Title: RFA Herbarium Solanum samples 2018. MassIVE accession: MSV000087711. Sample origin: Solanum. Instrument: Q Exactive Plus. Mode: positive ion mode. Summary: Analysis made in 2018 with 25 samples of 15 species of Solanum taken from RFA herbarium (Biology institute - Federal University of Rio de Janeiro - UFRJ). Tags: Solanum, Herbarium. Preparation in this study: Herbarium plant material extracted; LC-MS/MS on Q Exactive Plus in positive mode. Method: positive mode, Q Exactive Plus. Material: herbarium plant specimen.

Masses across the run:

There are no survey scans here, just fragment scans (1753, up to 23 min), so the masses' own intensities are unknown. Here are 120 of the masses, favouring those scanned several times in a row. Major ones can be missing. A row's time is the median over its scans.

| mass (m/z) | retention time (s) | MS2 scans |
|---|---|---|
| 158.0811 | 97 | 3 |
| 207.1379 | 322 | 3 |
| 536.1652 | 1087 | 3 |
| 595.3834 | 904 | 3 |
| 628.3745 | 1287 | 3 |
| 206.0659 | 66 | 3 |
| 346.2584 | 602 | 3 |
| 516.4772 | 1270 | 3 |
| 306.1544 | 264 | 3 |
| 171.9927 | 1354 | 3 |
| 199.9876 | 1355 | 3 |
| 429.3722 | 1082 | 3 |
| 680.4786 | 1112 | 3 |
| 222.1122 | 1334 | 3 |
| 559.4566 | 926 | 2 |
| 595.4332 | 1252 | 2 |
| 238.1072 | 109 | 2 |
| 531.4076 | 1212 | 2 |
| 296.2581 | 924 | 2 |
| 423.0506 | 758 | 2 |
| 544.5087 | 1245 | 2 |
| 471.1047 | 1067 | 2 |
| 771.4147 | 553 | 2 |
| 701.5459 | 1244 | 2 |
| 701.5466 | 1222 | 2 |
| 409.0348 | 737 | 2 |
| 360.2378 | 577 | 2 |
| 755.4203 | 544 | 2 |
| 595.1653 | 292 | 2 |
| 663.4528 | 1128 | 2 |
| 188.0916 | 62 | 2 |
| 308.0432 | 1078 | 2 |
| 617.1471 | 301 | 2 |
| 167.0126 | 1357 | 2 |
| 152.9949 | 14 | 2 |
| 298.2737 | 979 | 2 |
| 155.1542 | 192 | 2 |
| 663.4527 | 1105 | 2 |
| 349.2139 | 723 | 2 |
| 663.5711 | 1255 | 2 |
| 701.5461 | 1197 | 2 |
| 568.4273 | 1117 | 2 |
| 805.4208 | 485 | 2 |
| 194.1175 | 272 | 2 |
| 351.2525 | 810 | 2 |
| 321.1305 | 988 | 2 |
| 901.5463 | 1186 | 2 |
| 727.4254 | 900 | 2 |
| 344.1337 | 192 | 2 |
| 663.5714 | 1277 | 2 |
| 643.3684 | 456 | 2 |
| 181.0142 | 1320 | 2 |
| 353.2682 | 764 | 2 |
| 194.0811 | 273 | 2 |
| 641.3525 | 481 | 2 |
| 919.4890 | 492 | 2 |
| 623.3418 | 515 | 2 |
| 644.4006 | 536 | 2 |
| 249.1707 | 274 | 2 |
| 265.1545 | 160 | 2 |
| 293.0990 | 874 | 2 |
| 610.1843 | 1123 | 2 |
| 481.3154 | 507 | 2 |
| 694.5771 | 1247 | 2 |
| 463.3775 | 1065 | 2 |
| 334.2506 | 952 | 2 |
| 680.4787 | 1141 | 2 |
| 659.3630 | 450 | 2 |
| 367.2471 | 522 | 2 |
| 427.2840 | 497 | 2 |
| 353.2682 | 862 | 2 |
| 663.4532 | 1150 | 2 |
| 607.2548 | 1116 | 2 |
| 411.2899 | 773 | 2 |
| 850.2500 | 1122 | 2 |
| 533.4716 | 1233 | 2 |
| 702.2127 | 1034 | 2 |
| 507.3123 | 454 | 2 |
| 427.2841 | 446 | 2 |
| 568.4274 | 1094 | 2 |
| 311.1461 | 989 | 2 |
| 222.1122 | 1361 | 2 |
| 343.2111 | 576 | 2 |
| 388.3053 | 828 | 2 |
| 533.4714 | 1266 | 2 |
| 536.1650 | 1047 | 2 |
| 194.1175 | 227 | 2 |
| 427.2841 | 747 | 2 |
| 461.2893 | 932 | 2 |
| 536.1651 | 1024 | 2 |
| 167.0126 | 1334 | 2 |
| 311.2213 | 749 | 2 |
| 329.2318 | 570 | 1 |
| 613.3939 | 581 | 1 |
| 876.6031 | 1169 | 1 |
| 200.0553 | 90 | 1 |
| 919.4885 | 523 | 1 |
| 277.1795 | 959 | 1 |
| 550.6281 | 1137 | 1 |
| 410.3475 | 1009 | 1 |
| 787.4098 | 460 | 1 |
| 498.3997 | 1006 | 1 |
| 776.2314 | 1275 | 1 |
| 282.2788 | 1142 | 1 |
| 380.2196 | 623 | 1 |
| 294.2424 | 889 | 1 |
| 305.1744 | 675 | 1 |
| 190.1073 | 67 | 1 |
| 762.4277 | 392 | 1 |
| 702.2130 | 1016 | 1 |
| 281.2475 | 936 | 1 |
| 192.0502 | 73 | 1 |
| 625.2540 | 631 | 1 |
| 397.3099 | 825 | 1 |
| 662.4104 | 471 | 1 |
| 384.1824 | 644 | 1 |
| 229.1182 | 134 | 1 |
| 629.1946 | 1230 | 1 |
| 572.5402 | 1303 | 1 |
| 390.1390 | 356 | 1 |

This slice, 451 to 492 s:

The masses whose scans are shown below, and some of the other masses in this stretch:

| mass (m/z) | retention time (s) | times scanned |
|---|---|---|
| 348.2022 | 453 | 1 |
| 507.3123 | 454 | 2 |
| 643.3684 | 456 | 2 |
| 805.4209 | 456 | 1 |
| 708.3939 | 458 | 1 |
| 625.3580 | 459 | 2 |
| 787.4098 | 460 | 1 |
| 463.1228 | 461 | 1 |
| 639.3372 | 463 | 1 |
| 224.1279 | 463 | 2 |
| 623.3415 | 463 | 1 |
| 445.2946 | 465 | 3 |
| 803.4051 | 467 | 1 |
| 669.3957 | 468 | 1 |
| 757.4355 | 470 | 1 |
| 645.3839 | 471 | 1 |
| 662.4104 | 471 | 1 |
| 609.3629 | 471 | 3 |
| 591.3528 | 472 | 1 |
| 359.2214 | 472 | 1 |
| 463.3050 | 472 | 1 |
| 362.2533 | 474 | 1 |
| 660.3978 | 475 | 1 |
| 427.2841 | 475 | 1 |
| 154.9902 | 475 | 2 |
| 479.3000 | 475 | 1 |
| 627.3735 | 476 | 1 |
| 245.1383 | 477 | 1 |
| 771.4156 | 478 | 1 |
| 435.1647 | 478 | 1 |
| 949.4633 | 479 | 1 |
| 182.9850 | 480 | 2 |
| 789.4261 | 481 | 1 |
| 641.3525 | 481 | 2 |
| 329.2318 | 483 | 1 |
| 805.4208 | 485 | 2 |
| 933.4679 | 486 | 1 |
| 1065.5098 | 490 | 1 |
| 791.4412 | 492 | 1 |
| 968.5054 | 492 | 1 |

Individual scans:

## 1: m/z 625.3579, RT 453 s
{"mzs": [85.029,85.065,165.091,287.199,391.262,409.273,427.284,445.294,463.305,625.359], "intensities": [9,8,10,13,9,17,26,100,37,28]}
The ion is C33H53O11+. (p = 1.00). Class: Steroids and steroid derivatives.
Fragment ions: 625.359 C33H53O11+ (precursor) | 463.305 C27H43O6+ | 445.294 C27H41O5+ | 427.284 C27H39O4+ | 165.091 C10H13O2+ | 85.065 C5H9O+ | 85.029 C4H5O2+

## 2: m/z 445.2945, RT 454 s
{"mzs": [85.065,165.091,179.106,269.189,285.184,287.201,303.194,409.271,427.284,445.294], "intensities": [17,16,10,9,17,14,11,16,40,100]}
The ion is C27H41O5+. (p = 0.99).
Fragment ions: 445.294 C27H41O5+ (precursor) | 427.284 C27H39O4+ loss of H2O | 287.201 C19H27O2+ | 285.184 C19H25O2+ | 179.106 C11H15O2+ | 165.091 C10H13O2+ | 85.065 C5H9O+

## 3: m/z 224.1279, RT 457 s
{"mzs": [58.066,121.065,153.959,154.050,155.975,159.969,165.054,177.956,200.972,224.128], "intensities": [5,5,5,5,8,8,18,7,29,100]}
Best ion formula, uncertain: C12H18NO3+.

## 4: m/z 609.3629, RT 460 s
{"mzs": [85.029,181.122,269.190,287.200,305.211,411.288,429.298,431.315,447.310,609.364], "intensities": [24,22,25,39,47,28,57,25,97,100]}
Likely formula C33H52O10 ([M+H]+, ion C33H53O10+). (p = 0.79). Class: Steroids and steroid derivatives.
Fragment ions: 609.364 C33H53O10+ (precursor) | 447.310 C27H43O5+ | 431.315 C27H43O4+ | 411.288 C27H39O3+ | 305.211 C19H29O3+ | 287.200 C19H27O2+ | 269.190 C19H25O+ | 181.122 C11H17O2+ | 85.029 C4H5O2+

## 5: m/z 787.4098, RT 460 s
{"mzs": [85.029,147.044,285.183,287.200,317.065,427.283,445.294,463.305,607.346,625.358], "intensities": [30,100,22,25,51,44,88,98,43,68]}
Likely formula C39H62O16 ([M+H]+, ion C39H63O16+). (p = 0.82).
Fragment ions: 625.358 C33H53O11+ | 607.346 C33H51O10+ | 463.305 C27H43O6+ | 445.294 C27H41O5+ | 427.283 C27H39O4+ | 317.065 C16H13O7+ | 287.200 C19H27O2+ | 147.044 C9H7O2+ | 85.029 C4H5O2+

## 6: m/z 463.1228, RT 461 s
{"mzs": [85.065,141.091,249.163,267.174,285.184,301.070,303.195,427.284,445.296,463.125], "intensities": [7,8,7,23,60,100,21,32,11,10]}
Best ion formula, uncertain: C22H23O11+.

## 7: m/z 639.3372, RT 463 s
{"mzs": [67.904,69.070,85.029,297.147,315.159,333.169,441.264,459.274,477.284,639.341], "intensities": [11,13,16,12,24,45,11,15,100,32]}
Likely formula C33H50O12 ([M+H]+, ion C33H51O12+). (p = 0.77).
Fragment ions: 639.341 C33H51O12+ (precursor) | 477.284 C27H41O7+ | 459.274 C27H39O6+ | 441.264 C27H37O5+ | 333.169 C19H25O5+ | 315.159 C19H23O4+ | 297.147 C19H21O3+ | 85.029 C4H5O2+ | 69.070 C5H9+

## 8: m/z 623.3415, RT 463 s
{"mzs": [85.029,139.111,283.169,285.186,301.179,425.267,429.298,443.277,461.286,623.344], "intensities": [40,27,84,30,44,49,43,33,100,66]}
Likely formula C33H50O11 ([M+H]+, ion C33H51O11+). (p = 0.82). Class: Steroids and steroid derivatives.
Fragment ions: 623.344 C33H51O11+ (precursor) | 429.298 C27H41O4+ | 301.179 C19H25O3+ | 285.186 C19H25O2+ | 283.169 C19H23O2+ | 139.111 C9H15O+ | 85.029 C4H5O2+

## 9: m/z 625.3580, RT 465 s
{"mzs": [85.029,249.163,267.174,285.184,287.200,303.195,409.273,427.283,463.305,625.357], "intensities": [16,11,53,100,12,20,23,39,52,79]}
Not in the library, but it fragments like (1beta,3beta,9xi,11alpha,14xi)-1,3,11-Trihydroxyfurosta-5,20(22),25-trien-27-yl beta-D-glucopyranoside (C=C(CCC1=C(C)C2C(CC3C4CC=C5CC(O)CC(O)C5(C)C4C(O)CC32C)O1)COC1OC(CO)C(O)C(O)C1O) offset by +18.0106 = +H2O. (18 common, 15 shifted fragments) Ion formula C33H53O11+. Probably water added: a hydrated form, or a less dehydrated ion of the same compound; the site is not known. The formula is firmer than the structure.
Fragment ions: 625.357 C33H53O11+ (precursor) | 463.305 C27H43O6+ | 427.283 C27H39O4+ | 303.195 C19H27O3+ | 287.200 C19H27O2+ | 285.184 C19H25O2+ | 267.174 C19H23O+ | 249.163 C19H21+ | 85.029 C4H5O2+

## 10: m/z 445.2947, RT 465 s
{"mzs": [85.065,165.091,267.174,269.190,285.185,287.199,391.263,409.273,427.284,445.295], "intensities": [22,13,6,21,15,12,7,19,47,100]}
The ion is C27H41O5+. (p = 0.99).
Fragment ions: 445.295 C27H41O5+ (precursor) | 427.284 C27H39O4+ loss of H2O | 409.273 C27H37O3+ loss of 2 H2O | 391.263 C27H35O2+ loss of 3 H2O | 287.199 C19H27O2+ | 285.185 C19H25O2+ | 269.190 C19H25O+ | 267.174 C19H23O+ | 165.091 C10H13O2+ | 85.065 C5H9O+

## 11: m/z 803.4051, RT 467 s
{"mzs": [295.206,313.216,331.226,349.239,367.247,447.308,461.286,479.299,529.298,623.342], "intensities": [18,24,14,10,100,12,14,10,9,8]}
Best ion formula, uncertain: C39H63O17+. (p = 0.87). Class: Steroids and steroid derivatives.
Fragment ions: 623.342 C33H51O11+ | 479.299 C27H43O7+ | 367.247 C21H35O5+ | 331.226 C21H31O3+ | 313.216 C21H29O2+ | 295.206 C21H27O+

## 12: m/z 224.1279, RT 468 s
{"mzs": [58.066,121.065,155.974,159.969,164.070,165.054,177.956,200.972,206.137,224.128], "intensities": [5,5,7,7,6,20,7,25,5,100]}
Best ion formula, uncertain: C12H18NO3+.

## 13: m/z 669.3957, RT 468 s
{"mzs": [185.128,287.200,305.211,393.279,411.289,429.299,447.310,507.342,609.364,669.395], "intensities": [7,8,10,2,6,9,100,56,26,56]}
Precursor loses C6H10O5 to 507.342. Ranked ion formulas (unconfirmed): C34H57N2O11+, score 0.38.

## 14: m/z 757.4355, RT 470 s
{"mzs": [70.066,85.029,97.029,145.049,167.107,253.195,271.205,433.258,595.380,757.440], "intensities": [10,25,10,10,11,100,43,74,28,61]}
Likely formula C39H64O14 ([M+H]+, ion C39H65O14+). (p = 0.80).
Fragment ions: 757.440 C39H65O14+ (precursor) | 433.258 C25H37O6+ | 271.205 C19H27O+ | 253.195 C19H25+ | 167.107 C10H15O2+ | 145.049 C6H9O4+ | 97.029 C5H5O2+ | 85.029 C4H5O2+

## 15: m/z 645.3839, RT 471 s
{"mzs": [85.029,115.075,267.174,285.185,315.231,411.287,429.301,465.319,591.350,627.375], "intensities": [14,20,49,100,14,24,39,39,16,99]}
Likely formula C33H56O12 ([M+H]+, ion C33H57O12+). (p = 0.97). Class: Steroids and steroid derivatives.
Fragment ions: 627.375 C33H55O11+ loss of H2O | 315.231 C21H31O2+ | 285.185 C19H25O2+ | 267.174 C19H23O+ | 115.075 C6H11O2+ | 85.029 C4H5O2+

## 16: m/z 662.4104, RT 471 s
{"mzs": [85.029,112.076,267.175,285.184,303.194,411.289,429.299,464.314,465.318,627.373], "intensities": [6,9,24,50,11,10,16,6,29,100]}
Comes out with scan 15, and together they fit one molecule, C33H56O12, as [M+H]+ there and [M+NH4]+ here. So this ion is probably C33H60NO12+.
Fragment ions: 627.373 C33H55O11+ loss of H2O + NH3 | 285.184 C19H25O2+ | 267.175 C19H23O+ | 85.029 C4H5O2+
Candidates for C33H56O12 [M+NH4]+, with the chance of each: CC(CCC1(O)OC2CC3C4CC(O)C5CC(O)C(O)C(O)C5(C)C4CCC3(C)C2C1C)COC1OC(CO)C(O)C(O)C1O 0.08 | CC(CCC1(O)OC2CC3C4CC(O)C5(O)CC(O)CC(O)C5(C)C4CCC3(C)C2C1C)COC1OC(CO)C(O)C(O)C1O (in silico) 0.03 | not listed 0.89

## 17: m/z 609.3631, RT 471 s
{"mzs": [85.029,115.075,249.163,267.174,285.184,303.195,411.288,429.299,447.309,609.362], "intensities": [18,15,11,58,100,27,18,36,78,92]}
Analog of (1beta,3beta,9xi,11alpha,14xi)-1,3,11-Trihydroxyfurosta-5,20(22),25-trien-27-yl beta-D-glucopyranoside (C=C(CCC1=C(C)C2C(CC3C4CC=C5CC(O)CC(O)C5(C)C4C(O)CC32C)O1)COC1OC(CO)C(O)C(O)C1O); mass difference +2.0157, +H2. 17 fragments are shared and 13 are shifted. Ion C33H53O10+, neutral C33H52O10. The scaffold is a hypothesis.
Fragment ions: 609.362 C33H53O10+ (precursor) | 447.309 C27H43O5+ | 429.299 C27H41O4+ | 411.288 C27H39O3+ | 303.195 C19H27O3+ | 285.184 C19H25O2+ | 267.174 C19H23O+ | 249.163 C19H21+ | 115.075 C6H11O2+ | 85.029 C4H5O2+

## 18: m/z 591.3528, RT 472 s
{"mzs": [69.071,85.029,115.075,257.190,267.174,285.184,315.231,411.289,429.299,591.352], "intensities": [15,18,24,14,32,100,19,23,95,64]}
Likely formula C33H50O9 ([M+H]+, ion C33H51O9+). (p = 0.85).
Fragment ions: 591.352 C33H51O9+ (precursor) | 429.299 C27H41O4+ | 411.289 C27H39O3+ | 315.231 C21H31O2+ | 285.184 C19H25O2+ | 267.174 C19H23O+ | 257.190 C18H25O+ | 115.075 C6H11O2+ | 85.029 C4H5O2+ | 69.071 C5H9+

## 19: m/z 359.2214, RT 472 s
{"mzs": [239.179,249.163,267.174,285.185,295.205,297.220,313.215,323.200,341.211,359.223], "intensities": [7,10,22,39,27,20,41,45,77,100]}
The ion is C22H31O4+. (p = 0.97). Class: Steroids and steroid derivatives.
Fragment ions: 359.223 C22H31O4+ (precursor) | 341.211 C22H29O3+ loss of H2O | 323.200 C22H27O2+ loss of 2 H2O | 313.215 C21H29O2+ loss of CH2O2 | 295.205 C21H27O+ loss of CH2O2 + H2O | 285.185 C19H25O2+ loss of C3H6O2 | 267.174 C19H23O+ loss of C3H8O3 | 249.163 C19H21+ | 239.179 C18H23+

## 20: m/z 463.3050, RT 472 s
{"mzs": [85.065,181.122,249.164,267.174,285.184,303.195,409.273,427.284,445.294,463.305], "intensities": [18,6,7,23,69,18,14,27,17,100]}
The ion is C27H43O6+. Possibly formed in the source. (p = 0.99).
Fragment ions: 463.305 C27H43O6+ (precursor) | 445.294 C27H41O5+ loss of H2O | 427.284 C27H39O4+ loss of 2 H2O | 409.273 C27H37O3+ loss of 3 H2O | 303.195 C19H27O3+ | 285.184 C19H25O2+ | 249.164 C19H21+ | 181.122 C11H17O2+ | 85.065 C5H9O+

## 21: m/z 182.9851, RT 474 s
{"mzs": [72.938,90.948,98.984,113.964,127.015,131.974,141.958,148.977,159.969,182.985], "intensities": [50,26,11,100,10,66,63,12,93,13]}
Likely inorganic or metal-containing ion. (p = 0.80)

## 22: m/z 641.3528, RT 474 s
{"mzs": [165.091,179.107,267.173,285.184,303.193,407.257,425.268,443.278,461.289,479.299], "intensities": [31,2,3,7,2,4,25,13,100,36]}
Likely formula C33H52O12 ([M+H]+, ion C33H53O12+). (p = 0.87). Class: Steroids and steroid derivatives.
Fragment ions: 479.299 C27H43O7+ | 461.289 C27H41O6+ | 443.278 C27H39O5+ | 285.184 C19H25O2+ | 165.091 C10H13O2+

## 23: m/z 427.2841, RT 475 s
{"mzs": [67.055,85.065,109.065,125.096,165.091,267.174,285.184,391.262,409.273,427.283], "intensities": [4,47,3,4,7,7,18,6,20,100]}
The ion is C27H39O4+. (p = 1.00). Class: Steroids and steroid derivatives.
Fragment ions: 427.283 C27H39O4+ (precursor) | 409.273 C27H37O3+ loss of H2O | 391.262 C27H35O2+ loss of 2 H2O | 285.184 C19H25O2+ | 267.174 C19H23O+ | 165.091 C10H13O2+ | 125.096 C8H13O+ | 109.065 C7H9O+ | 85.065 C5H9O+ | 67.055 C5H7+

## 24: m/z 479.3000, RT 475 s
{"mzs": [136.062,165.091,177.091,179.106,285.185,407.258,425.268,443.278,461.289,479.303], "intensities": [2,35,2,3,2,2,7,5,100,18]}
The ion is C27H43O7+. (p = 0.97).
Fragment ions: 479.303 C27H43O7+ (precursor) | 461.289 C27H41O6+ loss of H2O | 443.278 C27H39O5+ loss of 2 H2O | 425.268 C27H37O4+ loss of 3 H2O | 165.091 C10H13O2+

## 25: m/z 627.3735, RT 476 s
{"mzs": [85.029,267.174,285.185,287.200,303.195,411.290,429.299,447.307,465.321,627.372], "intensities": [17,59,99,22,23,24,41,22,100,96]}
Likely formula C33H54O11 ([M+H]+, ion C33H55O11+). (p = 0.91). Class: Steroids and steroid derivatives.
Fragment ions: 627.372 C33H55O11+ (precursor) | 465.321 C27H45O6+ | 429.299 C27H41O4+ | 303.195 C19H27O3+ | 287.200 C19H27O2+ | 285.185 C19H25O2+ | 267.174 C19H23O+ | 85.029 C4H5O2+

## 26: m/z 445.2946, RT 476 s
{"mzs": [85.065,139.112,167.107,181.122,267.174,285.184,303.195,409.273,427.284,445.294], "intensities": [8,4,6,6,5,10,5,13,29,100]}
The ion is C27H41O5+. (p = 0.99).
Fragment ions: 445.294 C27H41O5+ (precursor) | 427.284 C27H39O4+ loss of H2O | 409.273 C27H37O3+ loss of 2 H2O | 303.195 C19H27O3+ | 285.184 C19H25O2+ | 267.174 C19H23O+ | 181.122 C11H17O2+ | 167.107 C10H15O2+ | 139.112 C9H15O+ | 85.065 C5H9O+

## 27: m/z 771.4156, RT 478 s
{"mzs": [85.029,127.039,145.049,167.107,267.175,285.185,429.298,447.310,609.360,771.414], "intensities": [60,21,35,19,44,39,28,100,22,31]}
The ion is C39H63O15+. (p = 0.97). Class: Steroids and steroid derivatives.
Fragment ions: 771.414 C39H63O15+ (precursor) | 447.310 C27H43O5+ | 285.185 C19H25O2+ | 267.175 C19H23O+ | 167.107 C10H15O2+ | 145.049 C6H9O4+ | 127.039 C6H7O3+ | 85.029 C4H5O2+

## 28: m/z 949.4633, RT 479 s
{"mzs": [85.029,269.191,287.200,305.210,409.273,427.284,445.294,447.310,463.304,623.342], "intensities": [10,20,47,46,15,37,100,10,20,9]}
Best ion formula, uncertain: C45H73O21+. (p = 0.84). Class: Steroids and steroid derivatives.
Fragment ions: 623.342 C33H51O11+ | 463.304 C27H43O6+ | 447.310 C27H43O5+ | 445.294 C27H41O5+ | 427.284 C27H39O4+ | 409.273 C27H37O3+ | 305.210 C19H29O3+ | 287.200 C19H27O2+ | 269.191 C19H25O+ | 85.029 C4H5O2+

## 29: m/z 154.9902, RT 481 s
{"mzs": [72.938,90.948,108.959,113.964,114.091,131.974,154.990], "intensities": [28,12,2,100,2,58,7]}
Likely inorganic or metal-containing ion. (p = 0.80)

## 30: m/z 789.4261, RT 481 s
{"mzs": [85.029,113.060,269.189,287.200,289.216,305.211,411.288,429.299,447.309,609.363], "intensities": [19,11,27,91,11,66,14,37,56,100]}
Likely formula C39H64O16 ([M+H]+, ion C39H65O16+). (p = 0.97). Class: Steroids and steroid derivatives.
Fragment ions: 609.363 C33H53O10+ | 447.309 C27H43O5+ | 429.299 C27H41O4+ | 305.211 C19H29O3+ | 289.216 C19H29O2+ | 287.200 C19H27O2+ | 269.189 C19H25O+ | 113.060 C6H9O2+ | 85.029 C4H5O2+

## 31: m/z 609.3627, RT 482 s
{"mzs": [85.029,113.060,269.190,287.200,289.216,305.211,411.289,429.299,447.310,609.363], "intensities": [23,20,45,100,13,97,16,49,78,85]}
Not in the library, but it fragments like (1beta,3beta,9xi,11alpha,14xi)-1,3,11-Trihydroxyfurosta-5,20(22),25-trien-27-yl beta-D-glucopyranoside (C=C(CCC1=C(C)C2C(CC3C4CC=C5CC(O)CC(O)C5(C)C4C(O)CC32C)O1)COC1OC(CO)C(O)C(O)C1O) offset by +2.0157 = +H2. 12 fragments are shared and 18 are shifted. That gives C33H52O10 ([M+H]+). Treat the relationship as a lead only.
Fragment ions: 609.363 C33H53O10+ (precursor) | 447.310 C27H43O5+ | 429.299 C27H41O4+ | 411.289 C27H39O3+ | 305.211 C19H29O3+ | 287.200 C19H27O2+ | 269.190 C19H25O+ | 113.060 C6H9O2+ | 85.029 C4H5O2+

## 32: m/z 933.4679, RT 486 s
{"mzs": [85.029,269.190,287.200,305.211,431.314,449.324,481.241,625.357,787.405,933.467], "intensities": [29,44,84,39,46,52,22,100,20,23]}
Best ion formula, uncertain: C45H73O20+. (p = 0.80).
Fragment ions: 933.467 C45H73O20+ (precursor) | 625.357 C33H53O11+ | 481.241 C25H37O9+ | 431.314 C27H43O4+ | 305.211 C19H29O3+ | 287.200 C19H27O2+ | 269.190 C19H25O+ | 85.029 C4H5O2+

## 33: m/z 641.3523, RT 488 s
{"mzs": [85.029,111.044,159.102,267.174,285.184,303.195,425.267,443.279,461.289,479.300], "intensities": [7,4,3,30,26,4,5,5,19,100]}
Likely formula C33H52O12 ([M+H]+, ion C33H53O12+). (p = 0.86). Class: Steroids and steroid derivatives.
Fragment ions: 479.300 C27H43O7+ | 461.289 C27H41O6+ | 443.279 C27H39O5+ | 303.195 C19H27O3+ | 285.184 C19H25O2+ | 267.174 C19H23O+ | 85.029 C4H5O2+

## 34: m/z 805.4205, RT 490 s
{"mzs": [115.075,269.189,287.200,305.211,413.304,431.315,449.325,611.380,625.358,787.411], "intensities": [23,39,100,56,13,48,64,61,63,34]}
Likely formula C39H64O17 ([M+H]+, ion C39H65O17+). (p = 0.94). Class: Steroids and steroid derivatives.
Fragment ions: 787.411 C39H63O16+ loss of H2O | 625.358 C33H53O11+ | 611.380 C33H55O10+ | 449.325 C27H45O5+ | 431.315 C27H43O4+ | 413.304 C27H41O3+ | 305.211 C19H29O3+ | 287.200 C19H27O2+ | 269.189 C19H25O+ | 115.075 C6H11O2+

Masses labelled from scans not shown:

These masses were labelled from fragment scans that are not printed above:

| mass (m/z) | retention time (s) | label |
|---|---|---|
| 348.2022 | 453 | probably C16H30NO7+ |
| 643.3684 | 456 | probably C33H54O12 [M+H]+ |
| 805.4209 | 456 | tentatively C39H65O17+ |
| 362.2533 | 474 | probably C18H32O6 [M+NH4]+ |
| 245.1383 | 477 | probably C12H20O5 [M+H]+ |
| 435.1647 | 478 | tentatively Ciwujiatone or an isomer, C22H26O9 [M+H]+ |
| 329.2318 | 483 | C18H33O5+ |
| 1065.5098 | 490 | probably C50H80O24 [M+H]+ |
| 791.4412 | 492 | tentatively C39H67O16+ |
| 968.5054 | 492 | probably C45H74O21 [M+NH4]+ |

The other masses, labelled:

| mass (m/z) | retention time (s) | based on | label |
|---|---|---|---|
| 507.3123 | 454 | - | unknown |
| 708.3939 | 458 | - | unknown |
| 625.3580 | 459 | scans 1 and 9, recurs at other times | C33H53O11+ (perhaps background, or a peak's tail) |
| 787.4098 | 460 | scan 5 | probably C39H62O16 [M+H]+ |
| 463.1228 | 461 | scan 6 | tentatively C22H23O11+ |
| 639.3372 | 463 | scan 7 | probably C33H50O12 [M+H]+ |
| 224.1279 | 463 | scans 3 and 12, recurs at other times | tentatively C12H18NO3+ (perhaps background, or a peak's tail) |
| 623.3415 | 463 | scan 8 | probably C33H50O11 [M+H]+ |
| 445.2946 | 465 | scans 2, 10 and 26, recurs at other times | C27H41O5+ (perhaps background, or a peak's tail) |
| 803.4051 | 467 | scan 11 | tentatively C39H63O17+ |
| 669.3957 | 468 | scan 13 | unknown |
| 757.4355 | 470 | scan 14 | probably C39H64O14 [M+H]+ |
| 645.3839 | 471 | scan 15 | probably C33H56O12 [M+H]+ |
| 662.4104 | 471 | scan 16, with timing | probably [M+NH4]+ of the molecule that gives 645.3839 (C33H56O12) |
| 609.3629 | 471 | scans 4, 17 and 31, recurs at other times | probably C33H52O10 [M+H]+ (perhaps background, or a peak's tail) |
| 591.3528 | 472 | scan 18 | probably C33H50O9 [M+H]+ |
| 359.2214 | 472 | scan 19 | C22H31O4+ |
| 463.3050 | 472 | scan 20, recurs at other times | C27H43O6+ (perhaps background, or a peak's tail) |
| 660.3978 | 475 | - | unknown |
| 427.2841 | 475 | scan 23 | C27H39O4+ |
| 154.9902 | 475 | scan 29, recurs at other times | probably an inorganic or metal-containing ion (perhaps background, or a peak's tail) |
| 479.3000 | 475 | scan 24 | C27H43O7+ |
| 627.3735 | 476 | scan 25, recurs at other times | probably C33H54O11 [M+H]+ (perhaps background, or a peak's tail) |
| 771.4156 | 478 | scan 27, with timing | probably [M+H-H2O]+ of the molecule that gives 789.4261 (C39H64O16) |
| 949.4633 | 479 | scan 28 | tentatively C45H73O21+ |
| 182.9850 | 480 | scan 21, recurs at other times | probably an inorganic or metal-containing ion (perhaps background, or a peak's tail) |
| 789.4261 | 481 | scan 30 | probably C39H64O16 [M+H]+ |
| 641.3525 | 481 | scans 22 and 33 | probably C33H52O12 [M+H]+ |
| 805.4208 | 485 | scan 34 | probably C39H64O17 [M+H]+ |
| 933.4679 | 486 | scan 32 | tentatively C45H73O20+ |

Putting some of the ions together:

- At 471 s, 2 masses probably come from one molecule, C33H56O12: 645.3839 [M+H]+ and 662.4104 [M+NH4]+.
- At 481 s, 2 masses probably come from one molecule, C39H64O16: 789.4261 [M+H]+ and 771.4156 [M+H-H2O]+.